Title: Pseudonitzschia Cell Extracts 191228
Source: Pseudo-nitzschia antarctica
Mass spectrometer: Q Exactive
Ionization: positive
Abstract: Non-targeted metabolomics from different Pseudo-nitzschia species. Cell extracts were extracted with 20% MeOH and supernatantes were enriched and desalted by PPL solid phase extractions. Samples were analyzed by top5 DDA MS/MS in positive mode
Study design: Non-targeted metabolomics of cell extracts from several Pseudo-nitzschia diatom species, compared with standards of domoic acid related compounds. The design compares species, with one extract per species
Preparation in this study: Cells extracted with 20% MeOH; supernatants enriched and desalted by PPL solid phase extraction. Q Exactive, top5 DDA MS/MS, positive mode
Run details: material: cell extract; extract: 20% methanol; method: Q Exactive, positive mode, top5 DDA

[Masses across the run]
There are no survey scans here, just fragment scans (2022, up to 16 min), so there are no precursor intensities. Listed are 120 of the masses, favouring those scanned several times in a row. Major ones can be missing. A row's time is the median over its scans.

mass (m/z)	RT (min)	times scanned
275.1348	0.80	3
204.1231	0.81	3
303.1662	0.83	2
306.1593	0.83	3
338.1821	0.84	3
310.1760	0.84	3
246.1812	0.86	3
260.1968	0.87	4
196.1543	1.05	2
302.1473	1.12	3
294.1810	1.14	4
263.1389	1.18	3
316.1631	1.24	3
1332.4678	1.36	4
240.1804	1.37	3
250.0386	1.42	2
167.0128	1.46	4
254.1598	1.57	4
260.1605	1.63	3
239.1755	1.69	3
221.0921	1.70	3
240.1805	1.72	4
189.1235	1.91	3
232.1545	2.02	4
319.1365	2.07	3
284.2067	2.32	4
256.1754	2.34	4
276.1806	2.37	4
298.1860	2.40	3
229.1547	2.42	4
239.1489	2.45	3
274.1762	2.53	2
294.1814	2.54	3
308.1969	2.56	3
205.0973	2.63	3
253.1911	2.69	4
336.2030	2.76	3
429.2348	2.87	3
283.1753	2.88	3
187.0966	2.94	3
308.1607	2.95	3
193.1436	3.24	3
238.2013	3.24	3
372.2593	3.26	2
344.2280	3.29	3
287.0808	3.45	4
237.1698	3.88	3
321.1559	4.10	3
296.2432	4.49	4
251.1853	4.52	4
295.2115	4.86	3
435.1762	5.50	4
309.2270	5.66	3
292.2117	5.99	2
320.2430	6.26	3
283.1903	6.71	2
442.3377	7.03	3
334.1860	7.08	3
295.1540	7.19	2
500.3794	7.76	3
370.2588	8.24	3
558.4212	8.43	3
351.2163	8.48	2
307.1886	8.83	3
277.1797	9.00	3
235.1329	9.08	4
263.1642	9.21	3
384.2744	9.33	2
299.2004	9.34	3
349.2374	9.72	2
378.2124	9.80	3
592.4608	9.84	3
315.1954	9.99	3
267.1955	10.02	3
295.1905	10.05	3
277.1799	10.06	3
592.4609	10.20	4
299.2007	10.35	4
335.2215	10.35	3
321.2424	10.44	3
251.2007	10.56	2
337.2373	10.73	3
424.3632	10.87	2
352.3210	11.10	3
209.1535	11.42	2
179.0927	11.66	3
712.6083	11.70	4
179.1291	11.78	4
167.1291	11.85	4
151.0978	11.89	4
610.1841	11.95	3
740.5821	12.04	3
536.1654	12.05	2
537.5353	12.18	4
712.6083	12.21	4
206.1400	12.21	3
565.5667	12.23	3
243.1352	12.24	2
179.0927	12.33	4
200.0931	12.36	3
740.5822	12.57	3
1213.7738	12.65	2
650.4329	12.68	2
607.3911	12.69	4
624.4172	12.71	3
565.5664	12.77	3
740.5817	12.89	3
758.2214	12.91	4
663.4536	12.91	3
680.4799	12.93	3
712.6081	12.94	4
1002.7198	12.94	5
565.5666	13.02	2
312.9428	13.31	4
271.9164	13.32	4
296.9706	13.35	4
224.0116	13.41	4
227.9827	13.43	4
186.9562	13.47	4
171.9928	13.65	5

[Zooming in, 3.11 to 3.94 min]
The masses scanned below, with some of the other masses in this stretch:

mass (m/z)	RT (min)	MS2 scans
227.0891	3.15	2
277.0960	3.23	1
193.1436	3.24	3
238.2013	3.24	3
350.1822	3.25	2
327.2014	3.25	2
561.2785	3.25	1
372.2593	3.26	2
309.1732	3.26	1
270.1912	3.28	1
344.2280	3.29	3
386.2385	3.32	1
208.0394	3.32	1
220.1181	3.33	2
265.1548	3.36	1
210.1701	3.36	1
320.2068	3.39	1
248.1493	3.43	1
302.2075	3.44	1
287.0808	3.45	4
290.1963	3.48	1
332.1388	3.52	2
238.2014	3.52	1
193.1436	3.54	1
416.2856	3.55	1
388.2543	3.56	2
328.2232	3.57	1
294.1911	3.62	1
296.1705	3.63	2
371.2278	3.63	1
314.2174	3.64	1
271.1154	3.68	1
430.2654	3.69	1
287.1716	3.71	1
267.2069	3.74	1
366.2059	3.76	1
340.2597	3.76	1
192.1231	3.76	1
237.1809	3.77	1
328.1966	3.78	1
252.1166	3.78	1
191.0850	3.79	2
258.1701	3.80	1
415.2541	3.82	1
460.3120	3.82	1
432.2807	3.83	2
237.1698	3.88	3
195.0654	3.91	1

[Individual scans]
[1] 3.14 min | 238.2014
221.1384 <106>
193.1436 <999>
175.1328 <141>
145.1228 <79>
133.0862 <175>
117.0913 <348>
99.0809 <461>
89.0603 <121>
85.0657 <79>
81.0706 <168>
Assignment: Tentative composition C11H28NO4+. This spectrum alone may not be enough to confirm it.
Peak formulas, by exact mass:
- 193.1436 C9H21O4+ (loss of C2H7N)
- 175.1328 C9H19O3+
- 145.1228 C8H17O2+
- 117.0913 C6H13O2+
- 99.0809 C6H11O+
- 89.0603 C4H9O2+
- 85.0657 C5H9O+
- 81.0706 C6H9+

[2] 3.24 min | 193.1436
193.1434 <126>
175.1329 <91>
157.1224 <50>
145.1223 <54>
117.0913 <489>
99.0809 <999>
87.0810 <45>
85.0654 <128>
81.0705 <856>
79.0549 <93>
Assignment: Level 3: related to the [M+H]+ ion of 2,2'-(Oxydimethanediyl)bis(2-ethylpropane-1,3-diol), CCC(CO)(CO)COCC(CC)(CO)CO, with -C3H6O (-58.0419 Da). 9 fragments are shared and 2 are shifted. Likely C9H20O4, observed as [M+H]+. The formula is firmer than the structure.
Peak formulas, by exact mass:
- 193.1434 C9H21O4+ precursor
- 175.1329 C9H19O3+ (loss of H2O)
- 145.1223 C8H17O2+ (loss of CH4O2)
- 117.0913 C6H13O2+ (loss of C3H8O2)
- 99.0809 C6H11O+
- 87.0810 C5H11O+
- 85.0654 C5H9O+
- 81.0705 C6H9+
- 79.0549 C6H7+

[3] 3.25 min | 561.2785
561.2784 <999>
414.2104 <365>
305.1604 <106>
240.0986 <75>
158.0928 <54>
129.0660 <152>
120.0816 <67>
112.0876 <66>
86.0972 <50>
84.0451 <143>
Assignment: Tentative composition C25H37N8O7+.
Peak formulas, by exact mass:
- 561.2784 C25H37N8O7+ precursor
- 414.2104 C16H28N7O6+
- 305.1604 C14H25O7+
- 240.0986 C10H14N3O4+
- 158.0928 C6H12N3O2+
- 129.0660 C5H9N2O2+
- 120.0816 C8H10N+
- 112.0876 C5H10N3+
- 86.0972 C5H12N+
- 84.0451 C4H6NO+

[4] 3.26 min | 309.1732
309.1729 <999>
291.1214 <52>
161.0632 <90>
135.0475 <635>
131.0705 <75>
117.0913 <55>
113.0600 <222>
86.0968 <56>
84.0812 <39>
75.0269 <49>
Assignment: Tentative composition C14H29O5S+.
Peak formulas, by exact mass:
- 309.1729 C14H29O5S+ precursor
- 161.0632 C7H13O2S+
- 135.0475 C5H11O2S+
- 131.0705 C6H11O3+
- 117.0913 C6H13O2+
- 113.0600 C6H9O2+
- 75.0269 C3H7S+

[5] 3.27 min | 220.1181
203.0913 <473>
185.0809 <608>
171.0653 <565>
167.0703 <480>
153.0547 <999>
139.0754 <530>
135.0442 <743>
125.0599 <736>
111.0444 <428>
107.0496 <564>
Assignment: Likely formula C9H14O5 ([M+NH4]+, ion C9H18NO5+).
Peak formulas, by exact mass:
- 203.0913 C9H15O5+ (loss of NH3)
- 185.0809 C9H13O4+ (loss of H2O + NH3)
- 171.0653 C8H11O4+
- 167.0703 C9H11O3+ (loss of 2 H2O + NH3)
- 153.0547 C8H9O3+
- 139.0754 C8H11O2+
- 135.0442 C8H7O2+
- 125.0599 C7H9O2+
- 111.0444 C6H7O2+
- 107.0496 C7H7O+

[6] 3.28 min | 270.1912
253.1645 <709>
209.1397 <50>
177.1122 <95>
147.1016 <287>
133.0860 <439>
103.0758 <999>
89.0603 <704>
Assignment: [M+NH4]+ of C11H24O6: 2,5,8,11,14-Pentaoxahexadecan-16-ol, COCCOCCOCCOCCOCCO. Likely class: Organooxygen compounds.
Peak formulas, by exact mass:
- 253.1645 C11H25O6+ (loss of NH3)
- 209.1397 C9H21O5+ (loss of C2H7NO)
- 177.1122 C8H17O4+
- 147.1016 C7H15O3+ (*CCOCCOCCOC)
- 133.0860 C6H13O3+
- 103.0758 C5H11O2+ (*CCOCCOC)
- 89.0603 C4H9O2+
Ranked candidates for C11H24O6 [M+NH4]+:
- 0.95 2,5,8,11,14-Pentaoxahexadecan-16-ol, COCCOCCOCCOCCOCCO
- 0.05 none of these

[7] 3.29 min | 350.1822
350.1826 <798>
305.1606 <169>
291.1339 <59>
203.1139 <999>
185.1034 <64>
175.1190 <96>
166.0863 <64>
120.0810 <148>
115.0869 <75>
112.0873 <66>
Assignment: Likely formula C16H23N5O4 ([M+H]+, ion C16H24N5O4+). Likely class: Carboxylic acids and derivatives.
Peak formulas, by exact mass:
- 350.1826 C16H24N5O4+ precursor
- 291.1339 C15H19N2O4+ (loss of CH5N3)
- 203.1139 C7H15N4O3+
- 185.1034 C7H13N4O2+
- 175.1190 C6H15N4O2+
- 166.0863 C9H12NO2+
- 120.0810 C8H10N+
- 115.0869 C5H11N2O+
- 112.0873 C5H10N3+
Ranked candidates for C16H23N5O4 [M+H]+:
- 0.17 N=C(N)NCCCC(NC=O)C(=O)NC(Cc1ccccc1)C(=O)O (in silico)
- 0.83 none of these

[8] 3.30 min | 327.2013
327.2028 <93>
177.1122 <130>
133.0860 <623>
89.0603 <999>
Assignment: Composition C14H31O8+; not identified further. Likely class: Organooxygen compounds.
Peak formulas, by exact mass:
- 327.2028 C14H31O8+ precursor
- 177.1122 C8H17O4+
- 133.0860 C6H13O3+
- 89.0603 C4H9O2+

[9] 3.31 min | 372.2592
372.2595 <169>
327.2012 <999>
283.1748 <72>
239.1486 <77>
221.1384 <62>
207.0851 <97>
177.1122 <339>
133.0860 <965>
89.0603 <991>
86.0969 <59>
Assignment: Likely formula C16H34O8 ([M+NH4]+, ion C16H38NO8+). Likely class: Organooxygen compounds.
Peak formulas, by exact mass:
- 372.2595 C16H38NO8+ precursor
- 327.2012 C14H31O8+ (loss of C2H7N)
- 177.1122 C8H17O4+
- 133.0860 C6H13O3+
- 89.0603 C4H9O2+
Ranked candidates for C16H34O8 [M+NH4]+:
- 0.20 CCOCCOCCOCCOCCOCCOCCOCCO
- 0.80 none of these

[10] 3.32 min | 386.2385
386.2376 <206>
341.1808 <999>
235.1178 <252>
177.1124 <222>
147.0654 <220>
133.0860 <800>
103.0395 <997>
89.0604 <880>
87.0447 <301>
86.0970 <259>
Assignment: Composition C16H36NO9+; not identified further.
Peak formulas, by exact mass:
- 386.2376 C16H36NO9+ precursor
- 341.1808 C14H29O9+ (loss of C2H7N)
- 177.1124 C8H17O4+
- 147.0654 C6H11O4+
- 133.0860 C6H13O3+
- 103.0395 C4H7O3+
- 89.0604 C4H9O2+
- 87.0447 C4H7O2+

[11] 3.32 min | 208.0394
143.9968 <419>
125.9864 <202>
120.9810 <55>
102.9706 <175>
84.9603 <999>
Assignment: Reads as calcium adduct ion (CaC7H10N3O2+).

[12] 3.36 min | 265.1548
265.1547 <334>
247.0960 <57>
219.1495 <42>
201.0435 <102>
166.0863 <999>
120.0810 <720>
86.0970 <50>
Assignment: Composition C14H21N2O3+; not identified further. Likely class: Carboxylic acids and derivatives.
Peak formulas, by exact mass:
- 265.1547 C14H21N2O3+ precursor
- 219.1495 C13H19N2O+ (loss of CH2O2)
- 166.0863 C9H12NO2+ (loss of C5H9NO)
- 120.0810 C8H10N+
- 86.0970 C5H12N+

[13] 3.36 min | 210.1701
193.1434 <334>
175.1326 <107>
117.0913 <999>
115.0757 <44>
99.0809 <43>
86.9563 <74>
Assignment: Likely formula C9H20O4 ([M+NH4]+, ion C9H24NO4+). Likely class: Organooxygen compounds.
Peak formulas, by exact mass:
- 193.1434 C9H21O4+ (loss of NH3)
- 175.1326 C9H19O3+ (loss of H2O + NH3)
- 117.0913 C6H13O2+
- 115.0757 C6H11O2+
- 99.0809 C6H11O+
Ranked candidates for C9H20O4 [M+NH4]+:
- 0.18 3-[3-(3-hydroxypropoxy)propoxy]propan-1-ol, OCCCOCCCOCCCO
- 0.82 none of these

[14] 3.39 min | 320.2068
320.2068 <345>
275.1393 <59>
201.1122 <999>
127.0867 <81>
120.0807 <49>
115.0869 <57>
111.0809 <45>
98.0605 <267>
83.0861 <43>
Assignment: Tentative composition C15H30NO6+. This ion alone may not settle the call.
Peak formulas, by exact mass:
- 320.2068 C15H30NO6+ precursor
- 201.1122 C10H17O4+
- 120.0807 C8H10N+
- 111.0809 C7H11O+
- 98.0605 C5H8NO+
- 83.0861 C6H11+

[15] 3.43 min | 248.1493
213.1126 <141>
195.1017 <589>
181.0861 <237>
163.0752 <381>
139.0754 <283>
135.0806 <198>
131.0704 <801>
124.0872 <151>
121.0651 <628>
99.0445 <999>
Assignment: Likely formula C11H18O5 ([M+NH4]+, ion C11H22NO5+).
Peak formulas, by exact mass:
- 213.1126 C11H17O4+ (loss of H2O + NH3)
- 195.1017 C11H15O3+ (loss of 2 H2O + NH3)
- 181.0861 C10H13O3+
- 163.0752 C10H11O2+
- 139.0754 C8H11O2+
- 135.0806 C9H11O+
- 131.0704 C6H11O3+
- 121.0651 C8H9O+
- 99.0445 C5H7O2+

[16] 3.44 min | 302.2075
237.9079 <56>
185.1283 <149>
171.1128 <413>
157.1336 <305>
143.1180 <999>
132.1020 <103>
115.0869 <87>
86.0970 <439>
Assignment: Likely formula C14H27N3O4 ([M+H]+, ion C14H28N3O4+).
Peak formulas, by exact mass:
- 185.1283 C9H17N2O2+
- 171.1128 C8H15N2O2+
- 157.1336 C8H17N2O+
- 143.1180 C7H15N2O+
- 132.1020 C6H14NO2+
- 115.0869 C5H11N2O+
- 86.0970 C5H12N+
Ranked candidates for C14H27N3O4 [M+H]+:
- 0.09 Ala-Val-Leu, CC(C)CC(NC(=O)C(NC(=O)C(C)N)C(C)C)C(=O)O
- 0.06 Ala-Val-Ile, CCC(C)C(NC(=O)C(NC(=O)C(C)N)C(C)C)C(=O)O
- 0.85 none of these

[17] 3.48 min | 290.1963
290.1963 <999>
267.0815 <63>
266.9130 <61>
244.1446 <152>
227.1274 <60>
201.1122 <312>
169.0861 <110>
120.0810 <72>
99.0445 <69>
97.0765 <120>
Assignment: Tentative composition C14H28NO5+.

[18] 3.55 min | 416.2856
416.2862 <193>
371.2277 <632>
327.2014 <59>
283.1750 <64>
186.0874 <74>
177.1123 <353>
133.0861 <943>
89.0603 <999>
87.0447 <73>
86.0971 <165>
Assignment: Likely formula C18H38O9 ([M+NH4]+, ion C18H42NO9+). Likely class: Organooxygen compounds.
Peak formulas, by exact mass:
- 416.2862 C18H42NO9+ precursor
- 371.2277 C16H35O9+ (loss of C2H7N)
- 327.2014 C14H31O8+ (loss of C4H11NO)
- 283.1750 C12H27O7+
- 177.1123 C8H17O4+
- 133.0861 C6H13O3+
- 89.0603 C4H9O2+
- 87.0447 C4H7O2+
Ranked candidates for C18H38O9 [M+NH4]+:
- 0.41 3,6,9,12,15,18,21,24-octaoxahexacosan-1-ol, CCOCCOCCOCCOCCOCCOCCOCCOCCO
- 0.59 none of these

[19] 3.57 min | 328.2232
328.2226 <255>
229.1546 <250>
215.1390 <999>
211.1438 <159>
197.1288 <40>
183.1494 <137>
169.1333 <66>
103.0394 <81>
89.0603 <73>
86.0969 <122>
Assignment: Likely formula C16H29N3O4 ([M+H]+, ion C16H30N3O4+).
Peak formulas, by exact mass:
- 328.2226 C16H30N3O4+ precursor
- 229.1546 C11H21N2O3+ (loss of C5H9NO)
- 215.1390 C10H19N2O3+
- 211.1438 C11H19N2O2+
- 197.1288 C10H17N2O2+
- 183.1494 C10H19N2O+
- 169.1333 C9H17N2O+
- 103.0394 C4H7O3+
- 86.0969 C5H12N+
Ranked candidates for C16H29N3O4 [M+H]+:
- 0.28 Ile-Pro-Val, CCC(C)C(N)C(=O)N1CCCC1C(=O)NC(C(=O)O)C(C)C
- 0.14 Leu-Pro-Val, CC(C)CC(N)C(=O)N1CCCC1C(=O)NC(C(=O)O)C(C)C
- 0.08 Diprotin B, CC(C)CC(NC(=O)C1CCCN1C(=O)C(N)C(C)C)C(=O)O
- 0.06 CCC(C)C(NC(=O)C1CCCN1C(=O)C(N)C(C)C)C(=O)O
- 0.44 none of these

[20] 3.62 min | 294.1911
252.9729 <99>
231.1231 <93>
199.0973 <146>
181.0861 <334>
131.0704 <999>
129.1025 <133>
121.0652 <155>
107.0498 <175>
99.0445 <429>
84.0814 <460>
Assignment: Tentative composition C13H28NO6+.
Peak formulas, by exact mass:
- 231.1231 C11H19O5+
- 199.0973 C10H15O4+
- 181.0861 C10H13O3+
- 131.0704 C6H11O3+
- 121.0652 C8H9O+
- 107.0498 C7H7O+
- 99.0445 C5H7O2+
- 84.0814 C5H10N+

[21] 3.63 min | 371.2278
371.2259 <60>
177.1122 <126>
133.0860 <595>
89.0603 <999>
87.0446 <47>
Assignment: [M+H]+ of C16H34O9: Octaethylene glycol, OCCOCCOCCOCCOCCOCCOCCOCCO. Likely class: Organooxygen compounds.
Peak formulas, by exact mass:
- 371.2259 C16H35O9+ precursor
- 177.1122 C8H17O4+ (*CCOCCOCCOCCO)
- 133.0860 C6H13O3+ (*CCOCCOCCO)
- 89.0603 C4H9O2+ (*CCOCCO)
- 87.0446 C4H7O2+
Ranked candidates for C16H34O9 [M+H]+:
- 0.92 Octaethylene glycol, OCCOCCOCCOCCOCCOCCOCCOCCO
- 0.08 none of these

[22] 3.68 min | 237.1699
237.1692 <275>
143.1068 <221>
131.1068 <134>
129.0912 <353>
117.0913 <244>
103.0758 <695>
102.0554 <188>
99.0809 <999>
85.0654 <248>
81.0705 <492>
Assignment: Likely formula C11H24O5 ([M+H]+, ion C11H25O5+).
Peak formulas, by exact mass:
- 237.1692 C11H25O5+ precursor
- 143.1068 C8H15O2+
- 131.1068 C7H15O2+
- 129.0912 C7H13O2+
- 117.0913 C6H13O2+
- 103.0758 C5H11O2+
- 99.0809 C6H11O+
- 85.0654 C5H9O+
- 81.0705 C6H9+

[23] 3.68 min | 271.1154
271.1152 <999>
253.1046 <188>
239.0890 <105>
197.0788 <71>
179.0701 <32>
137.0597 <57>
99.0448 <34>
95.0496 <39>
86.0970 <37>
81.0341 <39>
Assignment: Losses from the precursor: H2O to 253.1046, CH4O to 239.0890. Low-mass fragments fit 99.0448 C5H7O2+, 95.0496 C6H7O+, 86.0970 C5H12N+, 81.0341 C5H5O+. Possible markers: 86.0970 (leucine or isoleucine immonium).

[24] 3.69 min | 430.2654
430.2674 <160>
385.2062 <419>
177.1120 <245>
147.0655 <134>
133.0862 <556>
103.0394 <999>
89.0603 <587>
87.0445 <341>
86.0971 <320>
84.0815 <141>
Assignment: Composition C18H40NO10+; not identified further.
Peak formulas, by exact mass:
- 430.2674 C18H40NO10+ precursor
- 177.1120 C8H17O4+
- 147.0655 C6H11O4+
- 133.0862 C6H13O3+
- 103.0394 C4H7O3+
- 89.0603 C4H9O2+
- 87.0445 C4H7O2+

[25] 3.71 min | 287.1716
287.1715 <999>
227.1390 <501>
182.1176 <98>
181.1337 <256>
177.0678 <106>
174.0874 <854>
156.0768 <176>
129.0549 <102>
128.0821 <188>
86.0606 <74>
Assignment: Likely formula C12H22N4O4 ([M+H]+, ion C12H23N4O4+). Likely class: Carboxylic acids and derivatives.
Peak formulas, by exact mass:
- 287.1715 C12H23N4O4+ precursor
- 227.1390 C11H19N2O3+ (loss of CH4N2O)
- 182.1176 C10H16NO2+
- 181.1337 C10H17N2O+
- 174.0874 C6H12N3O3+
- 156.0768 C6H10N3O2+
- 129.0549 C6H9O3+
- 128.0821 C5H10N3O+
- 86.0606 C4H8NO+

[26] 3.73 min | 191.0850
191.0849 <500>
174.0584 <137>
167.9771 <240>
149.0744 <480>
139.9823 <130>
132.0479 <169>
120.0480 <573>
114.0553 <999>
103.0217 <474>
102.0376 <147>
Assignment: Composition C7H15N2O2S+; not identified further. Likely class: Carboxylic acids and derivatives.
Peak formulas, by exact mass:
- 191.0849 C7H15N2O2S+ precursor
- 174.0584 C7H12NO2S+ (loss of NH3)
- 149.0744 C5H13N2OS+ (loss of C2H2O)
- 132.0479 C5H10NOS+ (loss of C2H5NO)
- 120.0480 C4H10NOS+ (loss of C3H5NO)
- 114.0553 C5H8NO2+ (loss of C2H7NS)
- 103.0217 C4H7OS+ (loss of C3H8N2O)
- 102.0376 C4H8NS+ (loss of C3H7NO2)

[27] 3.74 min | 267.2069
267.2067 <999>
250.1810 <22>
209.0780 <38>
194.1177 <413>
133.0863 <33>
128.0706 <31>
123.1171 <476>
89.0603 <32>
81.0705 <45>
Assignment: Composition C15H27N2O2+; not identified further.
Peak formulas, by exact mass:
- 267.2067 C15H27N2O2+ precursor
- 250.1810 C15H24NO2+ (loss of NH3)
- 194.1177 C11H16NO2+ (loss of C4H11N)
- 128.0706 C6H10NO2+
- 123.1171 C9H15+
- 81.0705 C6H9+

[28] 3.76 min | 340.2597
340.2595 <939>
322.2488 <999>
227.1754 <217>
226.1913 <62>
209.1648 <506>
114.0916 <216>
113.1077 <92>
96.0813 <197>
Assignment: Likely O=C1CCCCCNC(=O)CCCCCNC(=O)CCCCCN1 (C18H33N3O3, [M+H]+). Likely class: Lactams.
Peak formulas, by exact mass:
- 340.2595 C18H34N3O3+ precursor
- 322.2488 C18H32N3O2+ (loss of H2O)
- 227.1754 C12H23N2O2+
- 226.1913 C12H24N3O+
- 209.1648 C12H21N2O+
- 114.0916 C6H12NO+
- 113.1077 C6H13N2+
- 96.0813 C6H10N+
Ranked candidates for C18H33N3O3 [M+H]+:
- 0.75 O=C1CCCCCNC(=O)CCCCCNC(=O)CCCCCN1
- 0.25 none of these

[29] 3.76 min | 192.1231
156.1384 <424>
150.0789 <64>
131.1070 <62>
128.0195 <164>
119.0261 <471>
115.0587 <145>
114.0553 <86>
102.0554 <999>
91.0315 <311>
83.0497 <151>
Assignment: Likely formula C8H17NO4 ([M+H]+, ion C8H18NO4+). Much of the strong signal is not assigned to this ion.

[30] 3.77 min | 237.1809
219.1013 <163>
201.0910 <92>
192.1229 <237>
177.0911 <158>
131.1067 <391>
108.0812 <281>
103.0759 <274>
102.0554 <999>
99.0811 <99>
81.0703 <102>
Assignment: Tentative composition C10H25N2O4+.
Peak formulas, by exact mass:
- 192.1229 C8H18NO4+ (loss of C2H7N)
- 131.1067 C7H15O2+
- 108.0812 C7H10N+
- 103.0759 C5H11O2+
- 102.0554 C4H8NO2+
- 99.0811 C6H11O+
- 81.0703 C6H9+

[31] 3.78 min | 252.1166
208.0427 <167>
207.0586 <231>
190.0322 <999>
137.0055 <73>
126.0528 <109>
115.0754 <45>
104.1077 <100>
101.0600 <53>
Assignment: Losses from the precursor: C2H7N to 207.0586. Formula candidates: C12H18N3OS+ 0.09.

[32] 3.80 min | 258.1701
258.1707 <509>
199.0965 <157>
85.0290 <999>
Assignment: acylcarnitine; CAR 6:1; C13H23NO4; [M+H]+.
Peak formulas, by exact mass:
- 258.1707 C13H24NO4+ precursor
- 199.0965 C10H15O4+ (loss of C3H9N)
- 85.0290 C4H5O2+

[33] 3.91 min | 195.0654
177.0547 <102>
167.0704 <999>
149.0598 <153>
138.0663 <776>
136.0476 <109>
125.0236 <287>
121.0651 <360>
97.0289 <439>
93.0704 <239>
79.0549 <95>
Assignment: Composition C10H11O4+; not identified further.
Peak formulas, by exact mass:
- 177.0547 C10H9O3+ (loss of H2O)
- 167.0704 C9H11O3+ (loss of CO)
- 149.0598 C9H9O2+ (loss of CH2O2)
- 125.0236 C6H5O3+ (loss of C4H6O)
- 121.0651 C8H9O+ (loss of C2H2O3)
- 97.0289 C5H5O2+ (loss of C5H6O2)
- 93.0704 C7H9+
- 79.0549 C6H7+

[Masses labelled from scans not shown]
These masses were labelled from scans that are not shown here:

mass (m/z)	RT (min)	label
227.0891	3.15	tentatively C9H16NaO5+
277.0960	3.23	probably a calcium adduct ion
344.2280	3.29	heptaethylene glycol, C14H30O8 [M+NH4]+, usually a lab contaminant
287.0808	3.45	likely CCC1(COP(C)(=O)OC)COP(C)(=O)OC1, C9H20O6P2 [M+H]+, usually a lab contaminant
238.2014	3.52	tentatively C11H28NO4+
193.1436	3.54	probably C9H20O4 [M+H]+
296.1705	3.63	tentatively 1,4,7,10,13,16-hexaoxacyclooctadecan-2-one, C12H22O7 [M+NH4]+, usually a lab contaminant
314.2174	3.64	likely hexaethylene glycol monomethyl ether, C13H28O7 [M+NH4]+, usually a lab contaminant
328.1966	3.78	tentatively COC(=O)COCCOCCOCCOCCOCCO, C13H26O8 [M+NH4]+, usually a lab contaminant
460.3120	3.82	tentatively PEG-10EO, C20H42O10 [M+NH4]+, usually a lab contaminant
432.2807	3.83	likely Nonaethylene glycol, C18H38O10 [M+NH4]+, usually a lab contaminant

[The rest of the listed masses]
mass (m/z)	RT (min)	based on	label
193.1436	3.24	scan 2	probably C9H20O4 [M+H]+
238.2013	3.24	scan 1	tentatively C11H28NO4+
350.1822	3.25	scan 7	probably C16H23N5O4 [M+H]+
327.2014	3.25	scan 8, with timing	probably [M+H]+ of the molecule that gives 344.2280 (heptaethylene glycol), usually a lab contaminant
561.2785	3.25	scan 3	tentatively C25H37N8O7+
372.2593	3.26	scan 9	probably C16H34O8 [M+NH4]+, in a PEG-type series, so probably a contaminant
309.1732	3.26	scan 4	tentatively C14H29O5S+
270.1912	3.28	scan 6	2,5,8,11,14-Pentaoxahexadecan-16-ol, C11H24O6 [M+NH4]+, usually a lab contaminant
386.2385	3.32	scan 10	C16H36NO9+
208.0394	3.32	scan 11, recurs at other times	probably a calcium adduct ion (perhaps background, or a peak's tail)
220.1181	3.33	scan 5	probably C9H14O5 [M+NH4]+
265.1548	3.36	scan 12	C14H21N2O3+
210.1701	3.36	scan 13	probably C9H20O4 [M+NH4]+
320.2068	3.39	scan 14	tentatively C15H30NO6+
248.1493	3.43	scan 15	probably C11H18O5 [M+NH4]+
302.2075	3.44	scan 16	probably C14H27N3O4 [M+H]+
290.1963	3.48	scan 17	tentatively C14H28NO5+
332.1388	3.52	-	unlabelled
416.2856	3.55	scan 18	probably C18H38O9 [M+NH4]+, in a PEG-type series, so probably a contaminant
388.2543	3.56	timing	probably [M+NH4]+ of the molecule that gives 371.2278 (Octaethylene glycol), usually a lab contaminant
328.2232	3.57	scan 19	probably C16H29N3O4 [M+H]+
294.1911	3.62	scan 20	tentatively C13H28NO6+
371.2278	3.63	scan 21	Octaethylene glycol, C16H34O9 [M+H]+, usually a lab contaminant
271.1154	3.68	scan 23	unlabelled
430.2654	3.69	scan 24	C18H40NO10+
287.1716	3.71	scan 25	probably C12H22N4O4 [M+H]+
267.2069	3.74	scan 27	C15H27N2O2+
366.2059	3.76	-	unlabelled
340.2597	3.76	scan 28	likely O=C1CCCCCNC(=O)CCCCCNC(=O)CCCCCN1, C18H33N3O3 [M+H]+, usually a lab contaminant
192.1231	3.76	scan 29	probably C8H17NO4 [M+H]+ (the spectrum may be mixed)
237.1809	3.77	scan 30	tentatively C10H25N2O4+
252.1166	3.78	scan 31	unlabelled
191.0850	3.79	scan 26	C7H15N2O2S+
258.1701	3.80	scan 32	CAR 6:1, C13H23NO4 [M+H]+
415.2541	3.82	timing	probably [M+H]+ of the molecule that gives 432.2807 (likely Nonaethylene glycol), usually a lab contaminant
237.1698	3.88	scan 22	probably C11H24O5 [M+H]+
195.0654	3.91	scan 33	C10H11O4+

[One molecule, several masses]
- At 3.29 min, 2 masses probably come from one molecule, heptaethylene glycol (C14H30O8), usually a lab contaminant: 344.2280 [M+NH4]+ and 327.2014 [M+H]+.
- At 3.63 min, 2 masses probably come from one molecule, Octaethylene glycol (C16H34O9), usually a lab contaminant: 371.2278 [M+H]+ and 388.2543 [M+NH4]+.
- At 3.83 min, 2 masses probably come from one molecule, likely Nonaethylene glycol (C18H38O10), usually a lab contaminant: 432.2807 [M+NH4]+ and 415.2541 [M+H]+.